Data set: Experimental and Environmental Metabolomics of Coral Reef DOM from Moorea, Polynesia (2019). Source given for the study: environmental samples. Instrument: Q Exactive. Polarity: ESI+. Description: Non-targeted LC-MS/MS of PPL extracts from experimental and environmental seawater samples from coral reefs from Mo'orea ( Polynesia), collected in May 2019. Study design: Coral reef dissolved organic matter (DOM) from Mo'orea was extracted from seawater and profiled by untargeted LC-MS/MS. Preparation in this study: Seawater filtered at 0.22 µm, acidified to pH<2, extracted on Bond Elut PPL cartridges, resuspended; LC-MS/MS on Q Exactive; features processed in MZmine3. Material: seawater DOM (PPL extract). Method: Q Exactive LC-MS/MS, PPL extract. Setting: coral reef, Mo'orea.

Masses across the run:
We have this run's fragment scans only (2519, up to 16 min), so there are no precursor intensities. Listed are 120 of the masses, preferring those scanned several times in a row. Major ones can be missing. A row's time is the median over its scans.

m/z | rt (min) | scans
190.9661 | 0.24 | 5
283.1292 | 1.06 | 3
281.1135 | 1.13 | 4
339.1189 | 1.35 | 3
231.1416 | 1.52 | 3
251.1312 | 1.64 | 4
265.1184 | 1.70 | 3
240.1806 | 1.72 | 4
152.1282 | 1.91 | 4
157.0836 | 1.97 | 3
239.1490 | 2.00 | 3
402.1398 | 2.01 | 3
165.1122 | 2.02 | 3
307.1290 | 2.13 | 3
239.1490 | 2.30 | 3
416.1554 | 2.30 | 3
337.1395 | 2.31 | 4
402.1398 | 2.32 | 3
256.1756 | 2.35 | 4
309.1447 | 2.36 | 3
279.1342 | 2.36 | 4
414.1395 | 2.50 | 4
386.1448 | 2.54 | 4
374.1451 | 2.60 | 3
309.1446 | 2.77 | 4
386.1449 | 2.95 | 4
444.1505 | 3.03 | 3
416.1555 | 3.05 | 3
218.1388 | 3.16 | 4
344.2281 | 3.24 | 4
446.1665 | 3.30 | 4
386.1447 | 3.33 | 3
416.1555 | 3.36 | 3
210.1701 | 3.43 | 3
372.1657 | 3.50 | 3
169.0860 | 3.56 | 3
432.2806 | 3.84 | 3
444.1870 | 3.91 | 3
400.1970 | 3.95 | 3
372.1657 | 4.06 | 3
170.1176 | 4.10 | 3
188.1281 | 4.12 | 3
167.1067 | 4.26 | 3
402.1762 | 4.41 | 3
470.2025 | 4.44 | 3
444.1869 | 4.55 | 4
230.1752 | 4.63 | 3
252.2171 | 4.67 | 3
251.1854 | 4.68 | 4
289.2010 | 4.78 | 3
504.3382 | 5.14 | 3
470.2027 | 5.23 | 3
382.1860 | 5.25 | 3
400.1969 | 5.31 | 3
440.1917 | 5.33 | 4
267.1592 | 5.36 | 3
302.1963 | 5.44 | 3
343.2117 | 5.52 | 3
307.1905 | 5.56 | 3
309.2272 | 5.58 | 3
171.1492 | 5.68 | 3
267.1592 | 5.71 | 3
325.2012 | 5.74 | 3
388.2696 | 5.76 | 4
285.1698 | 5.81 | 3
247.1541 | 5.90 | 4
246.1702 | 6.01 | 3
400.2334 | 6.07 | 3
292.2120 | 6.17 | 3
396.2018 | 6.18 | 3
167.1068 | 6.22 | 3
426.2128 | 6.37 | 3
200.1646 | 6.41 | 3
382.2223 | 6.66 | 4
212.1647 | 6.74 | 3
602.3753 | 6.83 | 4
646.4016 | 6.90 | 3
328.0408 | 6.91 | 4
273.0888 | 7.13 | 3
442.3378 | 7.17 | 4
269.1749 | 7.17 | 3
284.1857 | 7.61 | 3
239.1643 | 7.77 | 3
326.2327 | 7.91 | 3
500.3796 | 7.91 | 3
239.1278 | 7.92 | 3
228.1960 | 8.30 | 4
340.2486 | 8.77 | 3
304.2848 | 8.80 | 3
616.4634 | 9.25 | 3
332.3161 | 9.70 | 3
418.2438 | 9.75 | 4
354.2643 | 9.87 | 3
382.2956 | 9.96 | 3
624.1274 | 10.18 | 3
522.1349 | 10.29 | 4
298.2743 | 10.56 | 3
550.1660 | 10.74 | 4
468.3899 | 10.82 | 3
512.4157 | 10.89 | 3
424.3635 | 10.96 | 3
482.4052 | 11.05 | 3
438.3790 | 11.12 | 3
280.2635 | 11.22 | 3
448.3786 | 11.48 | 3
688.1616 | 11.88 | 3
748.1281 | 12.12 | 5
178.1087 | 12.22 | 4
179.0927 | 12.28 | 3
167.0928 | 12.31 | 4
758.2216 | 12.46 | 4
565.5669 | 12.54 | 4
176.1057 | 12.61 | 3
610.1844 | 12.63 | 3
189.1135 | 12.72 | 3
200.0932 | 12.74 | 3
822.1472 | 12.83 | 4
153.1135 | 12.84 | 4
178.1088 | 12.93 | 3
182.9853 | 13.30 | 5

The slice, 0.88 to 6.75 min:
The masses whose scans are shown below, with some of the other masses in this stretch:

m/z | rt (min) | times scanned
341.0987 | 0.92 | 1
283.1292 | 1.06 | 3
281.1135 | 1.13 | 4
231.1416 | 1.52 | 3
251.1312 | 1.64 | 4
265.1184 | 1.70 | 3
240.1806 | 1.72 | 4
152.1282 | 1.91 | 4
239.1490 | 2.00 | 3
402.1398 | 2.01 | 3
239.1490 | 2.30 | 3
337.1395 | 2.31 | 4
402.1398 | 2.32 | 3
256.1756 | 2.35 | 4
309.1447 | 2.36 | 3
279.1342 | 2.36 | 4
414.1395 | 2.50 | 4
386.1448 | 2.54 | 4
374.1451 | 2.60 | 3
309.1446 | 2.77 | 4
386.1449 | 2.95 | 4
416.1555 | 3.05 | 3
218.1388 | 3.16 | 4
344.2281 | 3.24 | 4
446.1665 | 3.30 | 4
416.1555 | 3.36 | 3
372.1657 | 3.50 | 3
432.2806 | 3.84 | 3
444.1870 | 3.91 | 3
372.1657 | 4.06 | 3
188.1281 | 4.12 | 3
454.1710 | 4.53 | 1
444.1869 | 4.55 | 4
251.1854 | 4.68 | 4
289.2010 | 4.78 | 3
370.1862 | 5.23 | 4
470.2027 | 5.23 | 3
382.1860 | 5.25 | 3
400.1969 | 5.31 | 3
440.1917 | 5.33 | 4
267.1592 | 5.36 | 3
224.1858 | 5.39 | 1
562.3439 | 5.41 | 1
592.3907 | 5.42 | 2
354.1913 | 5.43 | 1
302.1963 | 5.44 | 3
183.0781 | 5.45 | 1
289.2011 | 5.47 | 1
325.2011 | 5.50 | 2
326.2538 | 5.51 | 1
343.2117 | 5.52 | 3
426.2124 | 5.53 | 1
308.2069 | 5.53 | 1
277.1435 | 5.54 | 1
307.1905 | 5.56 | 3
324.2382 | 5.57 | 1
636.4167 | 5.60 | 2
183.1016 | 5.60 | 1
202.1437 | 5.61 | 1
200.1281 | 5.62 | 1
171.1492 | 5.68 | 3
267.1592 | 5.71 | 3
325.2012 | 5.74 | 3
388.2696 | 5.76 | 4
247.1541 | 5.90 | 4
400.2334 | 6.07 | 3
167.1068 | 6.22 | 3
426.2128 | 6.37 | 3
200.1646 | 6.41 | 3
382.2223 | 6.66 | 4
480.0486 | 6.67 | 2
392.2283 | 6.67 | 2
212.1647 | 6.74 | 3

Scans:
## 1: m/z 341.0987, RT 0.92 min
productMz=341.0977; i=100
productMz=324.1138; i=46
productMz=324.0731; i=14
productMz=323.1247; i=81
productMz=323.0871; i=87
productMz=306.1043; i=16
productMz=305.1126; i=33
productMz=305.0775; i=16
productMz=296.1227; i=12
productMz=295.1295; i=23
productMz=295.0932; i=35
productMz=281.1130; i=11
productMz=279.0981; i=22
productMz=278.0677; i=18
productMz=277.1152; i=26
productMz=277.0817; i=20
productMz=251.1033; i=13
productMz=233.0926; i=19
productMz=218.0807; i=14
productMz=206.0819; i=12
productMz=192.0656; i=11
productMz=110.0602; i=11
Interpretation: Neutral losses: NH3 to 324.0731, 2 H2O to 305.0775, CH2O2 to 295.0932, CH2O2 + H2O to 277.0817. Fragments with one fitting formula: 110.0602 C6H8NO+. No formula scored well. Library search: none.

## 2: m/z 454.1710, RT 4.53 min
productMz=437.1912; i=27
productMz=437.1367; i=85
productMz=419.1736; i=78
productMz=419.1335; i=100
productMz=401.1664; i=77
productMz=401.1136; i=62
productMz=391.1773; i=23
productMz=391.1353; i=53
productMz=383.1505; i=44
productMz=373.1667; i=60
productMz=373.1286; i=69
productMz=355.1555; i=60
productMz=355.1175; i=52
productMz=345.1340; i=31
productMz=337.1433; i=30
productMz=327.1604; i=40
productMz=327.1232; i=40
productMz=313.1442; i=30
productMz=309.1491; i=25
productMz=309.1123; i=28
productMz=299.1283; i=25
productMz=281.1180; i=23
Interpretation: The ion is C21H28NO10+. Another ion of the same compound would help confirm this. Confidence 0.92.
Peaks: 281.1180 = C18H17O3+; 299.1283 = C18H19O4+; 309.1123 = C19H17O4+; 309.1491 = C20H21O3+; 313.1442 = C19H21O4+; 327.1232 = C19H19O5+; 345.1340 = C19H21O6+; 355.1175 = C20H19O6+; 373.1286 = C20H21O7+; 419.1335 = C21H23O9+ loss of H2O + NH3

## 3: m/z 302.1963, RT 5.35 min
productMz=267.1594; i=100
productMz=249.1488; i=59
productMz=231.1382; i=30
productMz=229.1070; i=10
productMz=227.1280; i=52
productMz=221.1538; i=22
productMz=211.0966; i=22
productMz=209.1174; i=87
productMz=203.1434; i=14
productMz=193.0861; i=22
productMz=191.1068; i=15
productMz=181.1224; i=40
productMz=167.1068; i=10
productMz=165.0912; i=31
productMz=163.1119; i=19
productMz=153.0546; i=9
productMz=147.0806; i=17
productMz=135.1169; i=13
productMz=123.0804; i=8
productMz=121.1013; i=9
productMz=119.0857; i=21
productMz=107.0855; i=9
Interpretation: C15H28NO5+; most likely C15H24O5 as [M+NH4]+. No structure assigned. Confidence 0.98.
Peaks: 107.0855 = C8H11+; 119.0857 = C9H11+; 121.1013 = C9H13+; 123.0804 = C8H11O+; 135.1169 = C10H15+; 147.0806 = C10H11O+; 153.0546 = C8H9O3+; 163.1119 = C11H15O+; 165.0912 = C10H13O2+; 167.1068 = C10H15O2+; 181.1224 = C11H17O2+; 191.1068 = C12H15O2+; 203.1434 = C14H19O+; 209.1174 = C12H17O3+; 221.1538 = C14H21O2+; 227.1280 = C12H19O4+ loss of C3H9NO; 229.1070 = C11H17O5+ loss of C4H11N; 231.1382 = C15H19O2+; 249.1488 = C15H21O3+ loss of 2 H2O + NH3; 267.1594 = C15H23O4+ loss of H2O + NH3

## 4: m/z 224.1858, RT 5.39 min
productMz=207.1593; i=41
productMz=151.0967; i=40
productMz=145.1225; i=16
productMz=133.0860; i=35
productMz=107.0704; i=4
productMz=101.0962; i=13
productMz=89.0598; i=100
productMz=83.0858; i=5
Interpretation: Triethylene glycol monobutyl ether, CCCCOCCOCCOCCO; C10H22O4, [M+NH4]+. No standard was run. Confidence 0.96.
Peaks: 83.0858 = C6H11+; 89.0598 = C4H9O2+ (*CCOCCO); 101.0962 = C6H13O+ (*CCOCCCC); 145.1225 = C8H17O2+ (*CCOCCOCCCC); 151.0967 = C6H15O4+ (*OCCOCCOCCO); 207.1593 = C10H23O4+ loss of NH3
Candidates for C10H22O4 [M+NH4]+, with the chance of each: Triethylene glycol monobutyl ether, CCCCOCCOCCOCCO (0.96); something else (0.04)

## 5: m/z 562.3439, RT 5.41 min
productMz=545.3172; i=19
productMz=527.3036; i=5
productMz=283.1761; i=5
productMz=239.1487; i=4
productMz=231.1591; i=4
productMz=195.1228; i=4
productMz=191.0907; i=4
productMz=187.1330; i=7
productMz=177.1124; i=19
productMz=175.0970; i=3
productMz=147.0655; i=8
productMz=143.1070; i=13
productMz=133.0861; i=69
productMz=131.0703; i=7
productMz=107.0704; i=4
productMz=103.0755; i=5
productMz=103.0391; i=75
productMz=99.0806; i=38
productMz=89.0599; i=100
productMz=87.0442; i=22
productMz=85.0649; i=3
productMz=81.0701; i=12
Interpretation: C24H52NO13+; most likely C24H48O13 as [M+NH4]+. No structure assigned. Confidence 1.00.
Peaks: 81.0701 = C6H9+; 87.0442 = C4H7O2+; 89.0599 = C4H9O2+; 99.0806 = C6H11O+; 103.0391 = C4H7O3+; 103.0755 = C5H11O2+; 107.0704 = C4H11O3+; 131.0703 = C6H11O3+; 133.0861 = C6H13O3+; 143.1070 = C8H15O2+; 147.0655 = C6H11O4+; 177.1124 = C8H17O4+; 187.1330 = C10H19O3+; 283.1761 = C12H27O7+; 545.3172 = C24H49O13+ loss of NH3

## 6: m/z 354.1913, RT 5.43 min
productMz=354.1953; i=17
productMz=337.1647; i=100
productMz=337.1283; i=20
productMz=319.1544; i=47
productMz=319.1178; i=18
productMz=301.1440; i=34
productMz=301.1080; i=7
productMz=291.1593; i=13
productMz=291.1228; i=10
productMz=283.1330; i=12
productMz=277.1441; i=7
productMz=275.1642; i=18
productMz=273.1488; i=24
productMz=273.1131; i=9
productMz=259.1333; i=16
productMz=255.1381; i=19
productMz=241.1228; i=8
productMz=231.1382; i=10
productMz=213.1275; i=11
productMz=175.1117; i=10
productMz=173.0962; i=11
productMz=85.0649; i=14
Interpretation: C18H28NO6+; most likely C18H24O6 as [M+NH4]+. No structure assigned. Confidence 0.99.
Peaks: 85.0649 = C5H9O+; 173.0962 = C12H13O+; 175.1117 = C12H15O+; 213.1275 = C15H17O+; 231.1382 = C15H19O2+; 241.1228 = C16H17O2+; 255.1381 = C17H19O2+; 259.1333 = C16H19O3+; 273.1131 = C16H17O4+; 273.1488 = C17H21O3+; 275.1642 = C17H23O3+ loss of CH5NO3; 277.1441 = C16H21O4+ loss of C2H7NO2; 283.1330 = C18H19O3+; 291.1228 = C16H19O5+; 291.1593 = C17H23O4+ loss of CH5NO2; 301.1440 = C18H21O4+ loss of 2 H2O + NH3; 319.1544 = C18H23O5+ loss of H2O + NH3; 337.1647 = C18H25O6+ loss of NH3; 354.1953 = precursor

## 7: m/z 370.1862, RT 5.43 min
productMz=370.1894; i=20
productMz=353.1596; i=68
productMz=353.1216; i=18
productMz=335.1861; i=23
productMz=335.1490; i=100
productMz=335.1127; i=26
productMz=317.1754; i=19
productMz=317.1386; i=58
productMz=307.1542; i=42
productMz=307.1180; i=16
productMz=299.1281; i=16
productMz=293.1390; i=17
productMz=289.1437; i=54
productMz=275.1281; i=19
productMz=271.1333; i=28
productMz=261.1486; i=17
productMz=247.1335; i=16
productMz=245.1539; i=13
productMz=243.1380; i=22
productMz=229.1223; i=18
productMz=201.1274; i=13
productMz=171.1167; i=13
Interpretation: C18H28NO7+; most likely C18H24O7 as [M+NH4]+. No structure assigned. Confidence 0.99.
Peaks: 171.1167 = C13H15+; 201.1274 = C14H17O+; 229.1223 = C15H17O2+; 243.1380 = C16H19O2+; 245.1539 = C16H21O2+; 247.1335 = C15H19O3+; 261.1486 = C16H21O3+; 271.1333 = C17H19O3+; 275.1281 = C16H19O4+; 289.1437 = C17H21O4+; 293.1390 = C16H21O5+ loss of C2H7NO2; 299.1281 = C18H19O4+; 307.1180 = C16H19O6+; 307.1542 = C17H23O5+ loss of CH5NO2; 317.1386 = C18H21O5+ loss of 2 H2O + NH3; 335.1490 = C18H23O6+ loss of H2O + NH3; 353.1596 = C18H25O7+ loss of NH3; 370.1894 = precursor

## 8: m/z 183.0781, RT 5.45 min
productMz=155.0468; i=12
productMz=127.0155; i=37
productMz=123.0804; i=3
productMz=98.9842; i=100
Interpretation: Triethyl phosphate, CCOP(=O)(OCC)OCC; C6H15O4P, [M+H]+. No standard was run. Confidence 0.98. Likely class: Organic phosphoric acids and derivatives.
Peaks: 98.9842 = H4O4P+ loss of C6H12; 127.0155 = C2H8O4P+ loss of C4H8; 155.0468 = C4H12O4P+ loss of C2H4
Candidates for C6H15O4P [M+H]+, with the chance of each: Triethyl phosphate, CCOP(=O)(OCC)OCC (0.98); something else (0.02)

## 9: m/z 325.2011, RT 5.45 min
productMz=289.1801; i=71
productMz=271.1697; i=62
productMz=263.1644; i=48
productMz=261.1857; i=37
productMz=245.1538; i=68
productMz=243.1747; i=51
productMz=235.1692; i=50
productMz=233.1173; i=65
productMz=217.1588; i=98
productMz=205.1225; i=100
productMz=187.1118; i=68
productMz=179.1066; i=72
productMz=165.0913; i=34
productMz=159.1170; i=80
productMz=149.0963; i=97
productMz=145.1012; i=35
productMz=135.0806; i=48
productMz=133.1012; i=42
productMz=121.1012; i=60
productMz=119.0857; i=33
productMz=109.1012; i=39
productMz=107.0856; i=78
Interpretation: The ion is C18H29O5+. Confidence 1.00.
Peaks: 107.0856 = C8H11+; 109.1012 = C8H13+; 119.0857 = C9H11+; 121.1012 = C9H13+; 133.1012 = C10H13+; 135.0806 = C9H11O+; 145.1012 = C11H13+; 149.0963 = C10H13O+; 159.1170 = C12H15+; 165.0913 = C10H13O2+; 179.1066 = C11H15O2+; 205.1225 = C13H17O2+; 217.1588 = C15H21O+; 235.1692 = C15H23O2+ loss of C3H6O3; 243.1747 = C17H23O+; 245.1538 = C16H21O2+; 261.1857 = C17H25O2+ loss of CH2O2 + H2O; 263.1644 = C16H23O3+ loss of C2H6O2; 271.1697 = C18H23O2+ loss of 3 H2O; 289.1801 = C18H25O3+ loss of 2 H2O

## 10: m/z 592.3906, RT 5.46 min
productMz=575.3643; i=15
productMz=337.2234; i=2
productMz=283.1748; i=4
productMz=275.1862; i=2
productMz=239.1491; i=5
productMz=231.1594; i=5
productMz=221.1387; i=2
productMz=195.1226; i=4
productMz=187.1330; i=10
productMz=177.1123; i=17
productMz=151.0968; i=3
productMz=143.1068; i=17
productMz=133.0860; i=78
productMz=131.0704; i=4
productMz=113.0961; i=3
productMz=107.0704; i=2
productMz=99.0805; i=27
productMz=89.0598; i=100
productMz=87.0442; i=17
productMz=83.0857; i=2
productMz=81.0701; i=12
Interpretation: C26H58NO13+; most likely C26H54O13 as [M+NH4]+. No structure assigned. Confidence 0.99. Likely class: Organooxygen compounds.
Peaks: 81.0701 = C6H9+; 87.0442 = C4H7O2+; 89.0598 = C4H9O2+; 99.0805 = C6H11O+; 131.0704 = C6H11O3+; 133.0860 = C6H13O3+; 143.1068 = C8H15O2+; 177.1123 = C8H17O4+; 187.1330 = C10H19O3+; 195.1226 = C8H19O5+; 231.1594 = C12H23O4+; 239.1491 = C10H23O6+; 575.3643 = C26H55O13+ loss of NH3

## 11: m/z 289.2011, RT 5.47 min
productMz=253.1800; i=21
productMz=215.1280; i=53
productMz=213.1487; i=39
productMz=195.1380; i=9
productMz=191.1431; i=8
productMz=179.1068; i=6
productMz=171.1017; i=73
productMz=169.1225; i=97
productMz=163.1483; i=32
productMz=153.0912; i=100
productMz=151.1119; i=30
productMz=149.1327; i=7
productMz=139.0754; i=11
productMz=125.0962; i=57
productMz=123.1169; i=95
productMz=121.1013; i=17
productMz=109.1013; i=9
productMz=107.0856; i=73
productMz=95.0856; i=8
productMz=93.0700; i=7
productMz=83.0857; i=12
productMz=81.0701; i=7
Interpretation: C15H29O5+; most likely C15H28O5 as [M+H]+. No structure assigned. Confidence 0.91.
Peaks: 81.0701 = C6H9+; 83.0857 = C6H11+; 93.0700 = C7H9+; 95.0856 = C7H11+; 107.0856 = C8H11+; 109.1013 = C8H13+; 121.1013 = C9H13+; 123.1169 = C9H15+; 125.0962 = C8H13O+; 139.0754 = C8H11O2+; 149.1327 = C11H17+; 151.1119 = C10H15O+; 153.0912 = C9H13O2+; 163.1483 = C12H19+; 169.1225 = C10H17O2+; 171.1017 = C9H15O3+; 191.1431 = C13H19O+; 195.1380 = C12H19O2+; 213.1487 = C12H21O3+ loss of C3H8O2; 215.1280 = C11H19O4+ loss of C4H10O; 253.1800 = C15H25O3+ loss of 2 H2O

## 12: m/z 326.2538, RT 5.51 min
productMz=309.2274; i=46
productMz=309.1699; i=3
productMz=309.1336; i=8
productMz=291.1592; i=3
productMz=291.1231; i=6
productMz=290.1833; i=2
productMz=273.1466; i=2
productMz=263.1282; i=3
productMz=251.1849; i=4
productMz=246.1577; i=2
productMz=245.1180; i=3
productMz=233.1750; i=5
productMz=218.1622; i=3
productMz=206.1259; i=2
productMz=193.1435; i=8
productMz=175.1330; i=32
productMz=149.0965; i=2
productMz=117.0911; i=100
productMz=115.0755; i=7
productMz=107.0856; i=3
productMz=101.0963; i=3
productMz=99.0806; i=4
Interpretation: C15H36NO6+; most likely C15H32O6 as [M+NH4]+. No structure assigned. Confidence 0.99. Likely class: Organooxygen compounds.
Peaks: 99.0806 = C6H11O+; 115.0755 = C6H11O2+; 117.0911 = C6H13O2+; 175.1330 = C9H19O3+; 193.1435 = C9H21O4+; 233.1750 = C12H25O4+; 309.2274 = C15H33O6+ loss of NH3

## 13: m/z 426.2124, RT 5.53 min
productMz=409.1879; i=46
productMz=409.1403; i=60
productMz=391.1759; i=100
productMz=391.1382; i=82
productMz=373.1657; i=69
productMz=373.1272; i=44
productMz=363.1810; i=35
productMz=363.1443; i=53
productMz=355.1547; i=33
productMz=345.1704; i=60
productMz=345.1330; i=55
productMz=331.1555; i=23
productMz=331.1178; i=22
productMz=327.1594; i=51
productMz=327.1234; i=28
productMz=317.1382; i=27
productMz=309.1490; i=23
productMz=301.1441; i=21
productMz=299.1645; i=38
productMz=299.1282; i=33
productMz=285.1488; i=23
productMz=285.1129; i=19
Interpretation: C21H32NO8+; most likely C21H28O8 as [M+NH4]+. No structure assigned. Confidence 0.96.
Peaks: 285.1488 = C18H21O3+; 299.1282 = C18H19O4+; 299.1645 = C19H23O3+; 301.1441 = C18H21O4+; 309.1490 = C20H21O3+; 317.1382 = C18H21O5+; 327.1234 = C19H19O5+; 327.1594 = C20H23O4+; 331.1178 = C18H19O6+; 345.1330 = C19H21O6+; 345.1704 = C20H25O5+; 355.1547 = C21H23O5+; 363.1443 = C19H23O7+; 363.1810 = C20H27O6+ loss of CH5NO2; 373.1657 = C21H25O6+ loss of 2 H2O + NH3; 391.1759 = C21H27O7+ loss of H2O + NH3

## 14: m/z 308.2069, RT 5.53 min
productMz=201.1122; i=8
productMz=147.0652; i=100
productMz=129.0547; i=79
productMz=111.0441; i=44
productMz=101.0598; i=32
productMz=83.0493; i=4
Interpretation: C14H30NO6+; most likely C14H26O6 as [M+NH4]+. No structure assigned. Confidence 0.99.
Peaks: 83.0493 = C5H7O+; 101.0598 = C5H9O2+; 111.0441 = C6H7O2+; 129.0547 = C6H9O3+; 147.0652 = C6H11O4+
Candidates for C14H26O6 [M+NH4]+, with the chance of each: AA-BD2 linear, O=C(CCCCC(=O)OCCCCO)OCCCCO (0.08); bis(1-hydroxybutyl) hexanedioate, CCCC(O)OC(=O)CCCCC(=O)OC(O)CCC (0.05); something else (0.87)

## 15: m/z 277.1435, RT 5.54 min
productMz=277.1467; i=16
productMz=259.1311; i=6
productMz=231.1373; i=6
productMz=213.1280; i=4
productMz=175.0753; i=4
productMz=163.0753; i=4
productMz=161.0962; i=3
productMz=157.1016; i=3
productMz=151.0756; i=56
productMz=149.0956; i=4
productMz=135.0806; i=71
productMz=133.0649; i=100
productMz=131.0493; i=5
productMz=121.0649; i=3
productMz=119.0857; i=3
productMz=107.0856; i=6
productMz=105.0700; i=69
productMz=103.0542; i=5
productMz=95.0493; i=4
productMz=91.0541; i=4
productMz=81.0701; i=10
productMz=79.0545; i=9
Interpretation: The ion is C16H21O4+. Confidence 1.00.
Peaks: 79.0545 = C6H7+; 81.0701 = C6H9+; 103.0542 = C8H7+; 105.0700 = C8H9+; 107.0856 = C8H11+; 131.0493 = C9H7O+; 133.0649 = C9H9O+; 135.0806 = C9H11O+; 151.0756 = C9H11O2+; 163.0753 = C10H11O2+; 175.0753 = C11H11O2+; 213.1280 = C15H17O+ loss of CH2O2 + H2O; 231.1373 = C15H19O2+ loss of CH2O2; 277.1467 = precursor

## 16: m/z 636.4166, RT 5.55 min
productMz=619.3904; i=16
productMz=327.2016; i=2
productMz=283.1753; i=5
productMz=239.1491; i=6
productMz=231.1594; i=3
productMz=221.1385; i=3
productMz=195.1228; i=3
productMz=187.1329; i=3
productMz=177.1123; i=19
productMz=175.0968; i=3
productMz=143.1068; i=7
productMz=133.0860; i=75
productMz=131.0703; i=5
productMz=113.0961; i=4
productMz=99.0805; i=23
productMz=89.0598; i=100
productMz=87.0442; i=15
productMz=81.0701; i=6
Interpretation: C28H62NO14+; most likely C28H58O14 as [M+NH4]+. No structure assigned. Confidence 0.99.
Peaks: 81.0701 = C6H9+; 87.0442 = C4H7O2+; 89.0598 = C4H9O2+; 99.0805 = C6H11O+; 131.0703 = C6H11O3+; 133.0860 = C6H13O3+; 143.1068 = C8H15O2+; 177.1123 = C8H17O4+; 239.1491 = C10H23O6+; 283.1753 = C12H27O7+; 619.3904 = C28H59O14+ loss of NH3

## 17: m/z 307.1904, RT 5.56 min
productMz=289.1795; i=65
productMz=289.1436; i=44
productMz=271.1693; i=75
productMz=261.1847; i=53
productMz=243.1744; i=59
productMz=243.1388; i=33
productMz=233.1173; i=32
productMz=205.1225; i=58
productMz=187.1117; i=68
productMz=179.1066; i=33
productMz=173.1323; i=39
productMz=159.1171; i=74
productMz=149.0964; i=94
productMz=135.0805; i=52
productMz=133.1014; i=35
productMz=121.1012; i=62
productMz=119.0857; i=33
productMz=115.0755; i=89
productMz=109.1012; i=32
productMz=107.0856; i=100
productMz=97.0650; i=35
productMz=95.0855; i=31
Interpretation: The ion is C18H27O4+. Confidence 1.00.
Peaks: 95.0855 = C7H11+; 97.0650 = C6H9O+; 107.0856 = C8H11+; 109.1012 = C8H13+; 115.0755 = C6H11O2+; 119.0857 = C9H11+; 121.1012 = C9H13+; 133.1014 = C10H13+; 135.0805 = C9H11O+; 149.0964 = C10H13O+; 159.1171 = C12H15+; 173.1323 = C13H17+; 179.1066 = C11H15O2+; 187.1117 = C13H15O+; 205.1225 = C13H17O2+; 233.1173 = C14H17O3+ loss of C4H10O; 243.1388 = C16H19O2+; 243.1744 = C17H23O+ loss of CH2O2 + H2O; 261.1847 = C17H25O2+ loss of CH2O2; 271.1693 = C18H23O2+ loss of 2 H2O; 289.1795 = C18H25O3+ loss of H2O

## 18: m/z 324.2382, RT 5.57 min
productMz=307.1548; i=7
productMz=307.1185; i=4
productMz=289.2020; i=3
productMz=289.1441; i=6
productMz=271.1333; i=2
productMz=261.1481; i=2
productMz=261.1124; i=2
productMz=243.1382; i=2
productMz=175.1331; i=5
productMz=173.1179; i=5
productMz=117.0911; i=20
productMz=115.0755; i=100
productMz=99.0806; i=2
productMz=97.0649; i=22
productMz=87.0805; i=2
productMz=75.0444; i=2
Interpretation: C15H34NO6+; most likely C15H30O6 as [M+NH4]+. No structure assigned. Confidence 1.00.
Peaks: 97.0649 = C6H9O+; 115.0755 = C6H11O2+; 117.0911 = C6H13O2+; 173.1179 = C9H17O3+; 175.1331 = C9H19O3+

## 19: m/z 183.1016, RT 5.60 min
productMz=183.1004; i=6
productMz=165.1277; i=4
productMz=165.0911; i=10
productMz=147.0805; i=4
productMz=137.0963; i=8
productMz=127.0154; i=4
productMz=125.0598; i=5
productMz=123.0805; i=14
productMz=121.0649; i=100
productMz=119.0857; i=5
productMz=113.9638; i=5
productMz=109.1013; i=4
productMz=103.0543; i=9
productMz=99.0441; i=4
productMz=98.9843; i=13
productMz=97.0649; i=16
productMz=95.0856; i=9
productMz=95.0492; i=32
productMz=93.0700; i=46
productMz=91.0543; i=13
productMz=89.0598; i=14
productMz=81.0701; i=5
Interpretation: The ion is C10H15O3+. Confidence 1.00.
Peaks: 81.0701 = C6H9+; 89.0598 = C4H9O2+ loss of C6H6O; 91.0543 = C7H7+ loss of C3H8O3; 93.0700 = C7H9+ loss of C3H6O3; 95.0492 = C6H7O+ loss of C4H8O2; 95.0856 = C7H11+ loss of C3H4O3; 97.0649 = C6H9O+ loss of C4H6O2; 99.0441 = C5H7O2+ loss of C5H8O; 103.0543 = C8H7+; 119.0857 = C9H11+ loss of CH2O2 + H2O; 121.0649 = C8H9O+ loss of C2H6O2; 123.0805 = C8H11O+ loss of C2H4O2; 125.0598 = C7H9O2+ loss of C3H6O; 137.0963 = C9H13O+ loss of CH2O2; 165.0911 = C10H13O2+ loss of H2O; 183.1004 = precursor

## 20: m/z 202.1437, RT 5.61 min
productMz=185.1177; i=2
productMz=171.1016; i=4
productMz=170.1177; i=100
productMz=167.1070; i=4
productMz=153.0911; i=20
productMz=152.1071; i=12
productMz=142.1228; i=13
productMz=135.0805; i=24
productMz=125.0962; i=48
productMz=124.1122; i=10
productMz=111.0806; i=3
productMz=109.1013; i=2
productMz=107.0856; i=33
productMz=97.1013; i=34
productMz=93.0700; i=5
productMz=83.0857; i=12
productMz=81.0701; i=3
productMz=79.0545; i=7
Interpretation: C10H20NO3+; most likely C10H19NO3 as [M+H]+. No structure assigned. Confidence 0.99.
Peaks: 79.0545 = C6H7+; 83.0857 = C6H11+; 93.0700 = C7H9+; 97.1013 = C7H13+; 107.0856 = C8H11+; 124.1122 = C8H14N+ loss of C2H6O3; 125.0962 = C8H13O+ loss of C2H7NO2; 135.0805 = C9H11O+; 142.1228 = C8H16NO+ loss of C2H4O2; 152.1071 = C9H14NO+; 153.0911 = C9H13O2+; 170.1177 = C9H16NO2+ loss of CH4O; 171.1016 = C9H15O3+ loss of CH5N
Candidates for C10H19NO3 [M+H]+, with the chance of each: methyl 9-amino-9-oxononanoate, COC(=O)CCCCCCCC(N)=O (0.42); 10-amino-10-oxodecanoic acid, NC(=O)CCCCCCCCC(=O)O (0.03); 8-amino-3,6-dimethyl-8-oxooctanoic acid, CC(CCC(C)CC(=O)O)CC(N)=O (0.03); something else (0.52)

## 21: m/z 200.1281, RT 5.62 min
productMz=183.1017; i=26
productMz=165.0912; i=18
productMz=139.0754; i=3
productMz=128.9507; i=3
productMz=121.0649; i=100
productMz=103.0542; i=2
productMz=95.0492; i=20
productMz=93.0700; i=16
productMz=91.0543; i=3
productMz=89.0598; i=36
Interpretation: The ion is C10H18NO3+. Confidence 1.00.
Peaks: 89.0598 = C4H9O2+; 93.0700 = C7H9+; 95.0492 = C6H7O+; 121.0649 = C8H9O+; 165.0912 = C10H13O2+ loss of H2O + NH3; 183.1017 = C10H15O3+ loss of NH3

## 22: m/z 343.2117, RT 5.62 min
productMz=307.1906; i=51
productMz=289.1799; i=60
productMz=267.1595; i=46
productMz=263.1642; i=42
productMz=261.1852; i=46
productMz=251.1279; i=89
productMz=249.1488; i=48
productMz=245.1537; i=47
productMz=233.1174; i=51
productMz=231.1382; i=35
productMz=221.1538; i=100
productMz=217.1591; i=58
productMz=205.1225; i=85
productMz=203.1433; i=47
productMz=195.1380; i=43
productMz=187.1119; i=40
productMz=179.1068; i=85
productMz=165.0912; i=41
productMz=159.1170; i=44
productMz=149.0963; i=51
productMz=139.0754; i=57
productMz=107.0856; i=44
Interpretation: C18H31O6+; most likely C18H30O6 as [M+H]+. No structure assigned. Confidence 0.91.
Peaks: 107.0856 = C8H11+; 139.0754 = C8H11O2+; 149.0963 = C10H13O+; 159.1170 = C12H15+; 165.0912 = C10H13O2+; 179.1068 = C11H15O2+; 187.1119 = C13H15O+; 195.1380 = C12H19O2+; 217.1591 = C15H21O+; 221.1538 = C14H21O2+; 231.1382 = C15H19O2+; 245.1537 = C16H21O2+; 249.1488 = C15H21O3+; 261.1852 = C17H25O2+; 263.1642 = C16H23O3+; 267.1595 = C15H23O4+ loss of C3H8O2; 289.1799 = C18H25O3+ loss of 3 H2O; 307.1906 = C18H27O4+ loss of 2 H2O

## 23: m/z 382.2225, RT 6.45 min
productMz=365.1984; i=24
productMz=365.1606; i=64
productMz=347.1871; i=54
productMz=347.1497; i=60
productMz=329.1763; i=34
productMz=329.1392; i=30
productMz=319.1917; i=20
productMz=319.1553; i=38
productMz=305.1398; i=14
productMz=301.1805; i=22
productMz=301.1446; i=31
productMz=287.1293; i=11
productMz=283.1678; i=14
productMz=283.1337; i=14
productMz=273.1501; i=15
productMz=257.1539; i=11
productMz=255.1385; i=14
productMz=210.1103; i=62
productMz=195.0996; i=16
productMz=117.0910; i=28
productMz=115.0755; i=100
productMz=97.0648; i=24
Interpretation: Tentative composition C20H32NO6+.

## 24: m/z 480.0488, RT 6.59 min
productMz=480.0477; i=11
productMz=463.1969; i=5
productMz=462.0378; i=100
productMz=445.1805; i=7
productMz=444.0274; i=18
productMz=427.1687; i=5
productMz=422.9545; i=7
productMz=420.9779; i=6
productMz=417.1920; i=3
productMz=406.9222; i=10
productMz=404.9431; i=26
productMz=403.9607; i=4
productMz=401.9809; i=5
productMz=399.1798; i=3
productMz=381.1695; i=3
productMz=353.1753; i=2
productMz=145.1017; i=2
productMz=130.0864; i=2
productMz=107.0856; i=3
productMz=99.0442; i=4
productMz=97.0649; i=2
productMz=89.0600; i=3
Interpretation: Neutral losses: H2O to 462.0378, 2 H2O to 444.0274. Formula candidates: C23H15NO9P+, score 0.10. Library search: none.

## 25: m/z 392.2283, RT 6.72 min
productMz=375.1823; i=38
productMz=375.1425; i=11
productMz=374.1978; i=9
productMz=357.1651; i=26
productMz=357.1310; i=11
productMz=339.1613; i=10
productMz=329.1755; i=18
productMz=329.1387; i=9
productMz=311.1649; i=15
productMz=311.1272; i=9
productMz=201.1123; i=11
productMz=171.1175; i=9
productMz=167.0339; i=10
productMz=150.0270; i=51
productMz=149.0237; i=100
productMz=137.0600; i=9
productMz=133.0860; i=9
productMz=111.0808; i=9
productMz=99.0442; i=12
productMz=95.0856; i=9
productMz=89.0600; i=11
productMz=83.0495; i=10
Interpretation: C18H34NO8+; most likely C18H30O8 as [M+NH4]+. No structure assigned.

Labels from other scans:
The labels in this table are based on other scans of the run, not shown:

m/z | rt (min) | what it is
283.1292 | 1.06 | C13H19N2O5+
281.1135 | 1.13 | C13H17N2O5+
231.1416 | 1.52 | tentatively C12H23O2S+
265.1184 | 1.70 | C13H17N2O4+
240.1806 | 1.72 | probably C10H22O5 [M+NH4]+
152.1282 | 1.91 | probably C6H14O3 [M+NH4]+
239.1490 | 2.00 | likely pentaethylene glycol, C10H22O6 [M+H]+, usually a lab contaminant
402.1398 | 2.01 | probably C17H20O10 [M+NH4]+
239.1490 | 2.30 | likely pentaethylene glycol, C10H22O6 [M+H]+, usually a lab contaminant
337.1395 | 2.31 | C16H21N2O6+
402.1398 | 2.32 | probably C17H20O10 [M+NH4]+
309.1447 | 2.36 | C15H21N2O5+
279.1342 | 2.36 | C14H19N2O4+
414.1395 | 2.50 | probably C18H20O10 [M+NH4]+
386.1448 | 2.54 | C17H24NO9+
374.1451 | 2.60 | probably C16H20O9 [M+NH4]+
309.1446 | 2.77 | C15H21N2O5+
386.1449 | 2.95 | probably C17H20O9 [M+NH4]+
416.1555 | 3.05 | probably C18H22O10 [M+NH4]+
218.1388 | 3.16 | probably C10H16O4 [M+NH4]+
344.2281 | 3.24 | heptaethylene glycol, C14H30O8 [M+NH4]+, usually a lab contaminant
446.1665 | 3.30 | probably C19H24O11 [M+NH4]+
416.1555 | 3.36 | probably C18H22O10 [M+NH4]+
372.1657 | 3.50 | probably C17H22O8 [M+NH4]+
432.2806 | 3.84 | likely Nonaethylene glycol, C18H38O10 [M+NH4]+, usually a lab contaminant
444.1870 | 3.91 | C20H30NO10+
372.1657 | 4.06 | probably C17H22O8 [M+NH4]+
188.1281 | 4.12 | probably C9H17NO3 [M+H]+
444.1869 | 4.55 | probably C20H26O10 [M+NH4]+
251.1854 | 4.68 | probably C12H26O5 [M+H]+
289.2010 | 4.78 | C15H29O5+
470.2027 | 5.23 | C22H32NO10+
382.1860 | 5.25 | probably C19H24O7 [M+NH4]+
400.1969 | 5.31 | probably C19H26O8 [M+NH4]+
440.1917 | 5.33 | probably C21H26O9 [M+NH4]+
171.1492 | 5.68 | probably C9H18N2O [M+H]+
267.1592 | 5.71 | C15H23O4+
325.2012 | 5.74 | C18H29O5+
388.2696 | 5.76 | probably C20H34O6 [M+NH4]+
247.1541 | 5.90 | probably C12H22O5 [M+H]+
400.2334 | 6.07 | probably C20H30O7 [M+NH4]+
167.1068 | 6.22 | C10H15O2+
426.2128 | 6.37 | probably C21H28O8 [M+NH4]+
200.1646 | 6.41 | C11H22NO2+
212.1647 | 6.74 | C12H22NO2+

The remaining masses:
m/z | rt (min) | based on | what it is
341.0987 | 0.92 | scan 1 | no label
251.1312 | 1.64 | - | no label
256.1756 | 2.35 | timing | probably [M+NH4]+ of the molecule that gives 239.1490 (likely pentaethylene glycol), usually a lab contaminant
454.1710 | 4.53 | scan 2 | probably C21H28NO10+
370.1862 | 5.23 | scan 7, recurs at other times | probably C18H24O7 [M+NH4]+ (perhaps background, or a peak's tail)
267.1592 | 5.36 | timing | probably [M+H-H2O]+ of the molecule that gives 302.1963 (C15H24O5)
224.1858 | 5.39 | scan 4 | Triethylene glycol monobutyl ether, C10H22O4 [M+NH4]+, usually a lab contaminant
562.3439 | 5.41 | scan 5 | probably C24H48O13 [M+NH4]+, in a PEG-type series, so probably a contaminant
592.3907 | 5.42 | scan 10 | probably C26H54O13 [M+NH4]+, in a PEG-type series, so probably a contaminant
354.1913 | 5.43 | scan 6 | probably C18H24O6 [M+NH4]+
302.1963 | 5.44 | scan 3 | probably C15H24O5 [M+NH4]+
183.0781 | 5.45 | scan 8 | Triethyl phosphate, C6H15O4P [M+H]+, usually a lab contaminant
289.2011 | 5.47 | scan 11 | probably C15H28O5 [M+H]+
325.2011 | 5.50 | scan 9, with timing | probably [M+H-H2O]+ of the molecule that gives 343.2117 (C18H30O6)
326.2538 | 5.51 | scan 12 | probably C15H32O6 [M+NH4]+
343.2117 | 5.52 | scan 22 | probably C18H30O6 [M+H]+
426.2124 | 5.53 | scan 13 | probably C21H28O8 [M+NH4]+
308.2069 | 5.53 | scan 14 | probably C14H26O6 [M+NH4]+
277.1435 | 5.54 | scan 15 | C16H21O4+
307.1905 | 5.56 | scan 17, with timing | probably [M+H-2H2O]+ of the molecule that gives 343.2117 (C18H30O6)
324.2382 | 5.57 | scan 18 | probably C15H30O6 [M+NH4]+
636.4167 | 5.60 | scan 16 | probably C28H58O14 [M+NH4]+, in a PEG-type series, so probably a contaminant
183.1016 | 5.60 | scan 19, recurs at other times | C10H15O3+ (perhaps background, or a peak's tail)
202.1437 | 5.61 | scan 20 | probably C10H19NO3 [M+H]+
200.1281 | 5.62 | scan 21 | C10H18NO3+
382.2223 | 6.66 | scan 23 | tentatively C20H32NO6+
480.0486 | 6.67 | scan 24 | no label
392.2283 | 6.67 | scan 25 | probably C18H30O8 [M+NH4]+

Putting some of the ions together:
- At 2.30 min, 2 masses probably come from one molecule, likely pentaethylene glycol (C10H22O6), usually a lab contaminant: 239.1490 [M+H]+ and 256.1756 [M+NH4]+.
- At 5.44 min, 2 masses probably come from one molecule, C15H24O5: 302.1963 [M+NH4]+ and 267.1592 [M+H-H2O]+.
- At 5.52 min, 3 masses probably come from one molecule, C18H30O6: 343.2117 [M+H]+, 325.2011 [M+H-H2O]+ and 307.1905 [M+H-2H2O]+.